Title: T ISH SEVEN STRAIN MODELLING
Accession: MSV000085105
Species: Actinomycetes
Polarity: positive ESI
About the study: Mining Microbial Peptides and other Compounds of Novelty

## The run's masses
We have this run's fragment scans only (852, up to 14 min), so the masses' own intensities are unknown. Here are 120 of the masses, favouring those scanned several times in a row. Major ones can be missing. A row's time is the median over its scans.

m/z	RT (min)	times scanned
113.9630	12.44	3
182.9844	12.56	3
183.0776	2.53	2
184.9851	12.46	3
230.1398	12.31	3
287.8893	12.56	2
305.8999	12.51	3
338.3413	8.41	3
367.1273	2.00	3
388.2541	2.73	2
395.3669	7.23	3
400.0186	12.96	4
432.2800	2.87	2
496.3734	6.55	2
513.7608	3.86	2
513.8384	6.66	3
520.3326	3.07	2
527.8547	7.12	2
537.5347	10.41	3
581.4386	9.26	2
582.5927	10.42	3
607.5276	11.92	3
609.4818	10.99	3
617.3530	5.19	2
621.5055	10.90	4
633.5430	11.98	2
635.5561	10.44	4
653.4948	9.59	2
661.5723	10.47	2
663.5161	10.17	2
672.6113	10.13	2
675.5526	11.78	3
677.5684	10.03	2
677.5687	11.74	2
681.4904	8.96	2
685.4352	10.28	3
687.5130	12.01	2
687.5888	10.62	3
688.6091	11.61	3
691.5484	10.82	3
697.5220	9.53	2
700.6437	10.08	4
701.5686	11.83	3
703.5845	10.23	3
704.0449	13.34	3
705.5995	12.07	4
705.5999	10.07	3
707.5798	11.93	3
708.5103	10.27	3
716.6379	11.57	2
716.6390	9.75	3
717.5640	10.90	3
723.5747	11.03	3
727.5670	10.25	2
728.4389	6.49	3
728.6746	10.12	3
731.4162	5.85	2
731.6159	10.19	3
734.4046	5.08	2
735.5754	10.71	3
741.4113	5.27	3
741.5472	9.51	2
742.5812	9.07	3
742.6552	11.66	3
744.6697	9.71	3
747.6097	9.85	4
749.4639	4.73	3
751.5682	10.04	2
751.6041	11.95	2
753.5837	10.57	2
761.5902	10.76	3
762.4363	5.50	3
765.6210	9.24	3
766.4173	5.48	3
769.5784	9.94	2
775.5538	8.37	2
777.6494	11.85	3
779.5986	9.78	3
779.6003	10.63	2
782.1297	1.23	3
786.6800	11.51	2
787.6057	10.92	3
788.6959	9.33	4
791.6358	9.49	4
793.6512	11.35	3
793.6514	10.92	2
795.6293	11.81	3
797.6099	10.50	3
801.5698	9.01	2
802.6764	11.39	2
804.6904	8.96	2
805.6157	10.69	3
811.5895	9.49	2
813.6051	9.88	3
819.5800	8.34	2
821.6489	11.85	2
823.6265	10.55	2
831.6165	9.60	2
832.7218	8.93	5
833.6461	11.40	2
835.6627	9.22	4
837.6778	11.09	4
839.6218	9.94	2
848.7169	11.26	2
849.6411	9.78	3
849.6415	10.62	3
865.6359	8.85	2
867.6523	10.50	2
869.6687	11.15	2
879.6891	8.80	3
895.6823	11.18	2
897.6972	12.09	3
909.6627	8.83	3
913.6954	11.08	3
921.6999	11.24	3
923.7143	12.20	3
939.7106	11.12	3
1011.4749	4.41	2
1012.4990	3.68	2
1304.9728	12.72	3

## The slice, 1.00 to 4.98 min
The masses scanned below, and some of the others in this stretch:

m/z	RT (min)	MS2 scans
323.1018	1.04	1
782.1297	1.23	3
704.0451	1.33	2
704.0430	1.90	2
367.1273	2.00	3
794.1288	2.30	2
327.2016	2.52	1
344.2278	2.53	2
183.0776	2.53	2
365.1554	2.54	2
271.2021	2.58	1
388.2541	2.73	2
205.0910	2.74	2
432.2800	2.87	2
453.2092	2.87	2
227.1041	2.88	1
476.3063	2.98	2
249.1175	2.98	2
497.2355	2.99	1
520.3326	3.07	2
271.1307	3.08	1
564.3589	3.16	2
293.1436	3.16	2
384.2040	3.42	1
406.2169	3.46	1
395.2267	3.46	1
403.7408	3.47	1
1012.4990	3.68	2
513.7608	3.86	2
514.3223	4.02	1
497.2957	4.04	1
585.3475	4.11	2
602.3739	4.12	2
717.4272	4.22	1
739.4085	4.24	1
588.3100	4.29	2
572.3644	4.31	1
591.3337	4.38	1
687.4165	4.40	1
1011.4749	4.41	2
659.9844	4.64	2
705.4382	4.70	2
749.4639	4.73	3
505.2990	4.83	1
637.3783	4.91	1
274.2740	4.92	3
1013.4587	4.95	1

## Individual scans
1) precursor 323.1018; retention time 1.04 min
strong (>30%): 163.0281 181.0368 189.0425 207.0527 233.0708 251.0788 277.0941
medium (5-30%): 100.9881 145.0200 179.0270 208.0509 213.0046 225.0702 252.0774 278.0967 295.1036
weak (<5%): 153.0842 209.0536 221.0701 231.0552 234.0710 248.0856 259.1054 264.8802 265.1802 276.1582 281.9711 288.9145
Reads as metal adduct ion. Estimated probability 0.51.

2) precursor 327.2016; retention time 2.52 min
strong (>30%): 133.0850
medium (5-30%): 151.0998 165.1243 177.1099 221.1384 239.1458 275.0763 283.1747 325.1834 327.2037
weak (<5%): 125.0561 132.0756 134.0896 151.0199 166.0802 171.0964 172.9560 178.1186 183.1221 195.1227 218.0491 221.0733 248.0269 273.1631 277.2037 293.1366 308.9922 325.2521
Tentatively heptaethylene glycol, OCCOCCOCCOCCOCCOCCOCCO (C14H30O8, [M+H]+). Estimated probability 0.58. Likely class: Organooxygen compounds.
Structure candidates for C14H30O8 [M+H]+, most likely first:
  heptaethylene glycol, OCCOCCOCCOCCOCCOCCOCCO 0.58
  none of these 0.42
Fragment ions:
  133.0850 C6H13O3+
  195.1227 C8H19O5+
  221.1384 C10H21O5+
  283.1747 C12H27O7+ (C2H4O lost)
  327.2037 precursor

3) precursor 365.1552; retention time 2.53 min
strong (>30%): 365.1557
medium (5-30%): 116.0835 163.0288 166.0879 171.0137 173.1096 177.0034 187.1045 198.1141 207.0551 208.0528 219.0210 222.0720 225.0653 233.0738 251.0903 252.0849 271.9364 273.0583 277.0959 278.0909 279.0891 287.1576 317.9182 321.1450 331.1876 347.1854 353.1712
Appears at about the same time as scan 2, and together they fit one molecule, C14H30O8, as [M+H]+ there and [M+K]+ here. The ion is then C14H30KO8+.

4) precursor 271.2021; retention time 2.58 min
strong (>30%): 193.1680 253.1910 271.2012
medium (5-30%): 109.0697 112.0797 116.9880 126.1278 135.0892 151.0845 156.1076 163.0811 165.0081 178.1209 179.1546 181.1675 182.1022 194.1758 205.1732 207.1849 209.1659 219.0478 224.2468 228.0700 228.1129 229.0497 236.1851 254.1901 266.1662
Losses from the precursor: H2O to 253.1910, CH2O2 + H2O to 207.1849. Formula candidates: C14H27N2O3+, score 0.85. Top candidate: [M+H]+ of C14H26N2O3. Under C14H27N2O3+: fragment formulas: 253.1910 C14H25N2O2+, 209.1659 C12H21N2O+, 207.1849 C13H23N2+, 193.1680 C12H21N2+, 179.1546 C11H19N2+, 178.1209 C11H16NO+, 126.1278 C8H16N+.

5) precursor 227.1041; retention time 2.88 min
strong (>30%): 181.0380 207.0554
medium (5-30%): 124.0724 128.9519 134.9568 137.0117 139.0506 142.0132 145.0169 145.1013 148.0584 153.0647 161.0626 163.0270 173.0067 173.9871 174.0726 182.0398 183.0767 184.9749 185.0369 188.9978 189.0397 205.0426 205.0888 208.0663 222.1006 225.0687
Low-mass fragments fit 145.1013 C11H13+, 142.0132 C5H4NO4+.

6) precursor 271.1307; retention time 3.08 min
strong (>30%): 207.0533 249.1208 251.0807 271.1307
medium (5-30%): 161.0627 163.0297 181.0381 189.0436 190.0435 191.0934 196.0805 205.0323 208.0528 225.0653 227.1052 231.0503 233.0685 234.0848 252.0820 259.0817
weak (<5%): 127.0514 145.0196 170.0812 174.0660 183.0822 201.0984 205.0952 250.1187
Probably not a sample metabolite as such: calcium adduct ion, CaC9H24N2O3Na+. Estimated probability 0.55.

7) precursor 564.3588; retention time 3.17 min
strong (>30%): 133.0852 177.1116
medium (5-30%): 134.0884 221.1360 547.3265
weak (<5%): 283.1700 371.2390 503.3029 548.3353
Likely dodecaethylene glycol, OCCOCCOCCOCCOCCOCCOCCOCCOCCOCCOCCOCCO (C24H50O13, [M+NH4]+). Estimated probability 0.85. Likely class: Organooxygen compounds. This scan alone may not settle the call.
Structure candidates for C24H50O13 [M+NH4]+, most likely first:
  dodecaethylene glycol, OCCOCCOCCOCCOCCOCCOCCOCCOCCOCCOCCOCCO 0.85
  none of these 0.15
Fragment ions:
  133.0852 C6H13O3+ from *CCOCCOCCO
  177.1116 C8H17O4+ from *CCOCCOCCOCCO
  221.1360 C10H21O5+ from *CCOCCOCCOCCOCCO
  283.1700 C19H23O2+
  547.3265 C24H51O13+ (NH3 lost)

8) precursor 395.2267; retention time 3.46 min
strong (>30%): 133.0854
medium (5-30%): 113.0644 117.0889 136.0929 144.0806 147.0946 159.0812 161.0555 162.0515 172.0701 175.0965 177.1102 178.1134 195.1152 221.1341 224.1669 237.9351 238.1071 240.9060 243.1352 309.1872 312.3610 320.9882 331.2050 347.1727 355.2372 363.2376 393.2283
Low-mass fragments fit 172.0701 C6H10N3O3+, 144.0806 C10H10N+.

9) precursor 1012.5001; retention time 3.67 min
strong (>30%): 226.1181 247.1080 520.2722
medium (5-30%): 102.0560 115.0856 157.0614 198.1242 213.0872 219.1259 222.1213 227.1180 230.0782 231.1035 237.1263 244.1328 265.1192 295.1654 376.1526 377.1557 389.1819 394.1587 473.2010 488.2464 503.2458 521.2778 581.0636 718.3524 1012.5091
Best ion formula, uncertain: C48H70N9O15+. Estimated probability 0.58.
Structure candidates for C48H69N9O15 [M+H]+, most likely first:
  CCC(C)C(NC(=O)C(Cc1ccc(O)cc1)NC(=O)C(CCC(N)=O)NC(=O)C1CCCN1C(=O)C(NC(=O)C(CCC(=O)O)NC(=O)C(NC(=O)C(N)Cc1ccc(O)cc1)C(C)O)C(C)C)C(=O)O 0.21
  none of these 0.79
Fragment ions:
  102.0560 C4H8NO2+
  115.0856 C5H11N2O+
  157.0614 C6H9N2O3+
  198.1242 C9H16N3O2+
  226.1181 C10H16N3O3+
  227.1180 C14H15N2O+
  237.1263 C17H17O+
  244.1328 C15H18NO2+
  247.1080 C13H15N2O3+
  581.0636 C26H17N2O14+

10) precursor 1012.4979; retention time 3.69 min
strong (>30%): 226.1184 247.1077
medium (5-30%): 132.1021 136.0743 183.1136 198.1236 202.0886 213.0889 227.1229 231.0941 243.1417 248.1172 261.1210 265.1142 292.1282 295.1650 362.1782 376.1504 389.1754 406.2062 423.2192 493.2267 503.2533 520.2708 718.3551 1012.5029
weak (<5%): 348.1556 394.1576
Best ion formula, uncertain: C48H70N9O15+. Estimated probability 0.61.
Structure candidates for C48H69N9O15 [M+H]+, most likely first:
  CCC(C)C(NC(=O)C(Cc1ccc(O)cc1)NC(=O)C(CCC(N)=O)NC(=O)C1CCCN1C(=O)C(NC(=O)C(CCC(=O)O)NC(=O)C(NC(=O)C(N)Cc1ccc(O)cc1)C(C)O)C(C)C)C(=O)O 0.21
  none of these 0.79
Fragment ions:
  132.1021 C6H14NO2+
  183.1136 C9H15N2O2+
  198.1236 C9H16N3O2+
  226.1184 C10H16N3O3+
  247.1077 C13H15N2O3+
  248.1172 C16H14N3+
  1012.5029 precursor

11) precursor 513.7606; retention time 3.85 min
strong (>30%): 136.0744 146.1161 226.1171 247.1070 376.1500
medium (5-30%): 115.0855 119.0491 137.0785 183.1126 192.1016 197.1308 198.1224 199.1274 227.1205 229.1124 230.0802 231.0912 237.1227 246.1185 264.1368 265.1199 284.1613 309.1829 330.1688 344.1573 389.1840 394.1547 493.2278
Low-mass fragments fit 115.0855 C5H11N2O+.

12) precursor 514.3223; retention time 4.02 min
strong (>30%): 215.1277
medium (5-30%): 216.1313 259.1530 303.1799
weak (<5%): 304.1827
Ion C23H48NO11+, likely [M+NH4]+ of C23H44O11; structure open. Estimated probability 0.86.
Structure candidates for C23H44O11 [M+NH4]+, most likely first:
  O=C(O)CCCCCCCC(=O)OCCOCCOCCOCCOCCOCCOCCO (in silico) 0.15
  O=C(CCCCCCCC(=O)OCCOCCOCCOCCO)OCCOCCOCCO (in silico) 0.07
  none of these 0.78
Fragment ions:
  215.1277 C11H19O4+
  259.1530 C13H23O5+

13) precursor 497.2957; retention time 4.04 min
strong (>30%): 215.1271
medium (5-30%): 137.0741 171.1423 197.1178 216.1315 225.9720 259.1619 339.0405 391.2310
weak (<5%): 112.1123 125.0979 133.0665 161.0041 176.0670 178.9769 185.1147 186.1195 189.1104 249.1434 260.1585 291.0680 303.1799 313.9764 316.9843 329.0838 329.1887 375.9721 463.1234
Appears at about the same time as scan 12, and the two masses fit one molecule, C23H44O11, as [M+NH4]+ there and [M+H]+ here. The ion is then C23H45O11+.
Fragment ions:
  189.1104 C9H17O4+
  197.1178 C11H17O3+
  215.1271 C11H19O4+
  303.1799 C15H27O6+
  391.2310 C19H35O8+

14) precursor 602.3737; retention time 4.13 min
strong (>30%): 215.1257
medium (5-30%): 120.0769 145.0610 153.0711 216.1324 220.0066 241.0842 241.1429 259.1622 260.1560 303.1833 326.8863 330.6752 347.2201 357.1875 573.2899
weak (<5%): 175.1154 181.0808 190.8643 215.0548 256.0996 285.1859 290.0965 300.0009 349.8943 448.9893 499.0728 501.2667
Ion C27H56NO13+, likely [M+NH4]+ of C27H52O13; structure open. This scan alone may not settle the call. Estimated probability 0.92.
Structure candidates for C27H52O13 [M+NH4]+, most likely first:
  O=C(O)CCCCCCCC(=O)OCCOCCOCCOCCOCCOCCOCCOCCOCCO (in silico) 0.13
  O=C(CCCCCCCC(=O)OCCOCCOCCOCCOCCO)OCCOCCOCCOCCO (in silico) 0.06
  none of these 0.81
Fragment ions:
  215.0548 C9H11O6+
  215.1257 C11H19O4+
  220.0066 C6H6NO8+
  241.0842 C15H13O3+
  241.1429 C13H21O4+
  285.1859 C19H25O2+

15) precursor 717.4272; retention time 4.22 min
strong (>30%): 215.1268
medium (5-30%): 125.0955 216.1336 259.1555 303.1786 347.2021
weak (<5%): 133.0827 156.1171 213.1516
Best ion formula, uncertain: C33H65O16+. Another ion of the same compound would help confirm this. Estimated probability 0.87.
Fragment ions:
  125.0955 C8H13O+
  215.1268 C11H19O4+
  259.1555 C13H23O5+
  303.1786 C15H27O6+
  347.2021 C24H27O2+

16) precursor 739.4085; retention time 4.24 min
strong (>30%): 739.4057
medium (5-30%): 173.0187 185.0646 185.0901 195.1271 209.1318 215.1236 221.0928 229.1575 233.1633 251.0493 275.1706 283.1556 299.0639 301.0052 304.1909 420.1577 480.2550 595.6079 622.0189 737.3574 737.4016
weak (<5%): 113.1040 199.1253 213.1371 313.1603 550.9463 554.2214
Best ion formula, uncertain: C33H64NaO16+. Another ion of the same compound would help confirm this.

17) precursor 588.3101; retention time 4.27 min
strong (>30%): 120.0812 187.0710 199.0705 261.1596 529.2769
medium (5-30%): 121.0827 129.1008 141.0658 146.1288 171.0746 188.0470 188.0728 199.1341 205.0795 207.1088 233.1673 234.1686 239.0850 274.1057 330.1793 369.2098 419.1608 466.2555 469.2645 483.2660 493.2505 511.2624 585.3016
Low-mass fragments fit 146.1288 C6H16N3O+, 120.0812 C8H10N+.

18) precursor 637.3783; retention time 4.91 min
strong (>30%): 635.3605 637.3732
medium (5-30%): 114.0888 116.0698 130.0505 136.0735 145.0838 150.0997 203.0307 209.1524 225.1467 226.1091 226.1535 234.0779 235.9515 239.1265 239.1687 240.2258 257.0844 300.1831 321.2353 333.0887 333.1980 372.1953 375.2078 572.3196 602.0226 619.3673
Losses from the precursor: H2O to 619.3673. Low-mass fragments fit 116.0698 C5H10NO2+.

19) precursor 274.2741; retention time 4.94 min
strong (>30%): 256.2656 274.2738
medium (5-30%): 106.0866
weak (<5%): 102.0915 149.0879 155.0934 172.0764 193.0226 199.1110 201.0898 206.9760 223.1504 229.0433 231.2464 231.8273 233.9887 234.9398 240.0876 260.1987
Ion C16H36NO2+, likely [M+H]+ of C16H35NO2; structure open.

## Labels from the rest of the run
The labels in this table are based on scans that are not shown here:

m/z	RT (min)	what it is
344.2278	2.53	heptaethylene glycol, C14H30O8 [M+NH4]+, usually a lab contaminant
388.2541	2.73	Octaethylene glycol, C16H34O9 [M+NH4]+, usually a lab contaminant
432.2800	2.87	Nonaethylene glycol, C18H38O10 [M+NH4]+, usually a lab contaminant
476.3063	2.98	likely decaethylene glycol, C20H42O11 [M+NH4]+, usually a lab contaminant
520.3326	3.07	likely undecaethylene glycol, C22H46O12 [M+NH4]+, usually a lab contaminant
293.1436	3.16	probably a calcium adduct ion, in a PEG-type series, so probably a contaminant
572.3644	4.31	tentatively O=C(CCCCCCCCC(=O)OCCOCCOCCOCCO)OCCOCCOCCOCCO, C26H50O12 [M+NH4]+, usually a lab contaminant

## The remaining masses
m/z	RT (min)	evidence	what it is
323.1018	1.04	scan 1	probably a metal adduct ion
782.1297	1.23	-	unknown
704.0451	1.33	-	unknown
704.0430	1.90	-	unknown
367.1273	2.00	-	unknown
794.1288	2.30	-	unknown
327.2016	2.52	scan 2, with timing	probably [M+H]+ of the molecule that gives 344.2278 (heptaethylene glycol), usually a lab contaminant
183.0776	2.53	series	likely a PEG-type polymer or detergent, one of a series 44.026 Da apart in neutral mass
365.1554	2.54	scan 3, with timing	probably [M+K]+ of the molecule that gives 344.2278 (heptaethylene glycol), usually a lab contaminant
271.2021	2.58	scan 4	unknown
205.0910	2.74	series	likely a PEG-type polymer or detergent, one of a series 44.026 Da apart in neutral mass
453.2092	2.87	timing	probably [M+K]+ of the molecule that gives 432.2800 (Nonaethylene glycol), usually a lab contaminant
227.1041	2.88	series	likely a PEG-type polymer or detergent, one of a series 44.026 Da apart in neutral mass
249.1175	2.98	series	likely a PEG-type polymer or detergent, one of a series 44.026 Da apart in neutral mass
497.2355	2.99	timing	probably [M+K]+ of the molecule that gives 476.3063 (likely decaethylene glycol), usually a lab contaminant
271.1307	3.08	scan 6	probably a calcium adduct ion, in a PEG-type series, so probably a contaminant
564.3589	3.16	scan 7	likely dodecaethylene glycol, C24H50O13 [M+NH4]+, usually a lab contaminant
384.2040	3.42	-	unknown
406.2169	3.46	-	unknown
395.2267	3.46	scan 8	unknown
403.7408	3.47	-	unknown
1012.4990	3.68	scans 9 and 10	tentatively C48H70N9O15+
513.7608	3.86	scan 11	unknown
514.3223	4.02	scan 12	probably C23H44O11 [M+NH4]+
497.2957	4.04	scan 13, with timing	probably [M+H]+ of the molecule that gives 514.3223 (C23H44O11)
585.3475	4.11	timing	probably [M+H]+ of the molecule that gives 602.3739 (C27H52O13)
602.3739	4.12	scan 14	probably C27H52O13 [M+NH4]+
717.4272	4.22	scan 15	tentatively C33H65O16+
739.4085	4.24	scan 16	tentatively C33H64NaO16+
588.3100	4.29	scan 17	unknown
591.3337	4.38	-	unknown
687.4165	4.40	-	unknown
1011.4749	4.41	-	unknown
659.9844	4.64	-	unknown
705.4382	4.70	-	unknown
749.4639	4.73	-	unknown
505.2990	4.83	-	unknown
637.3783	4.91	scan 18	unknown
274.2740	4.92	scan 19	probably C16H35NO2 [M+H]+
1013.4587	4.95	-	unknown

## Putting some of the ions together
- At 2.53 min, 3 masses probably come from one molecule, heptaethylene glycol (C14H30O8), usually a lab contaminant: 344.2278 [M+NH4]+, 327.2016 [M+H]+ and 365.1554 [M+K]+.
- At 2.87 min, 2 masses probably come from one molecule, Nonaethylene glycol (C18H38O10), usually a lab contaminant: 432.2800 [M+NH4]+ and 453.2092 [M+K]+.
- At 2.98 min, 2 masses probably come from one molecule, likely decaethylene glycol (C20H42O11), usually a lab contaminant: 476.3063 [M+NH4]+ and 497.2355 [M+K]+.
- At 4.02 min, 2 masses probably come from one molecule, C23H44O11: 514.3223 [M+NH4]+ and 497.2957 [M+H]+.
- At 4.12 min, 2 masses probably come from one molecule, C27H52O13: 602.3739 [M+NH4]+ and 585.3475 [M+H]+.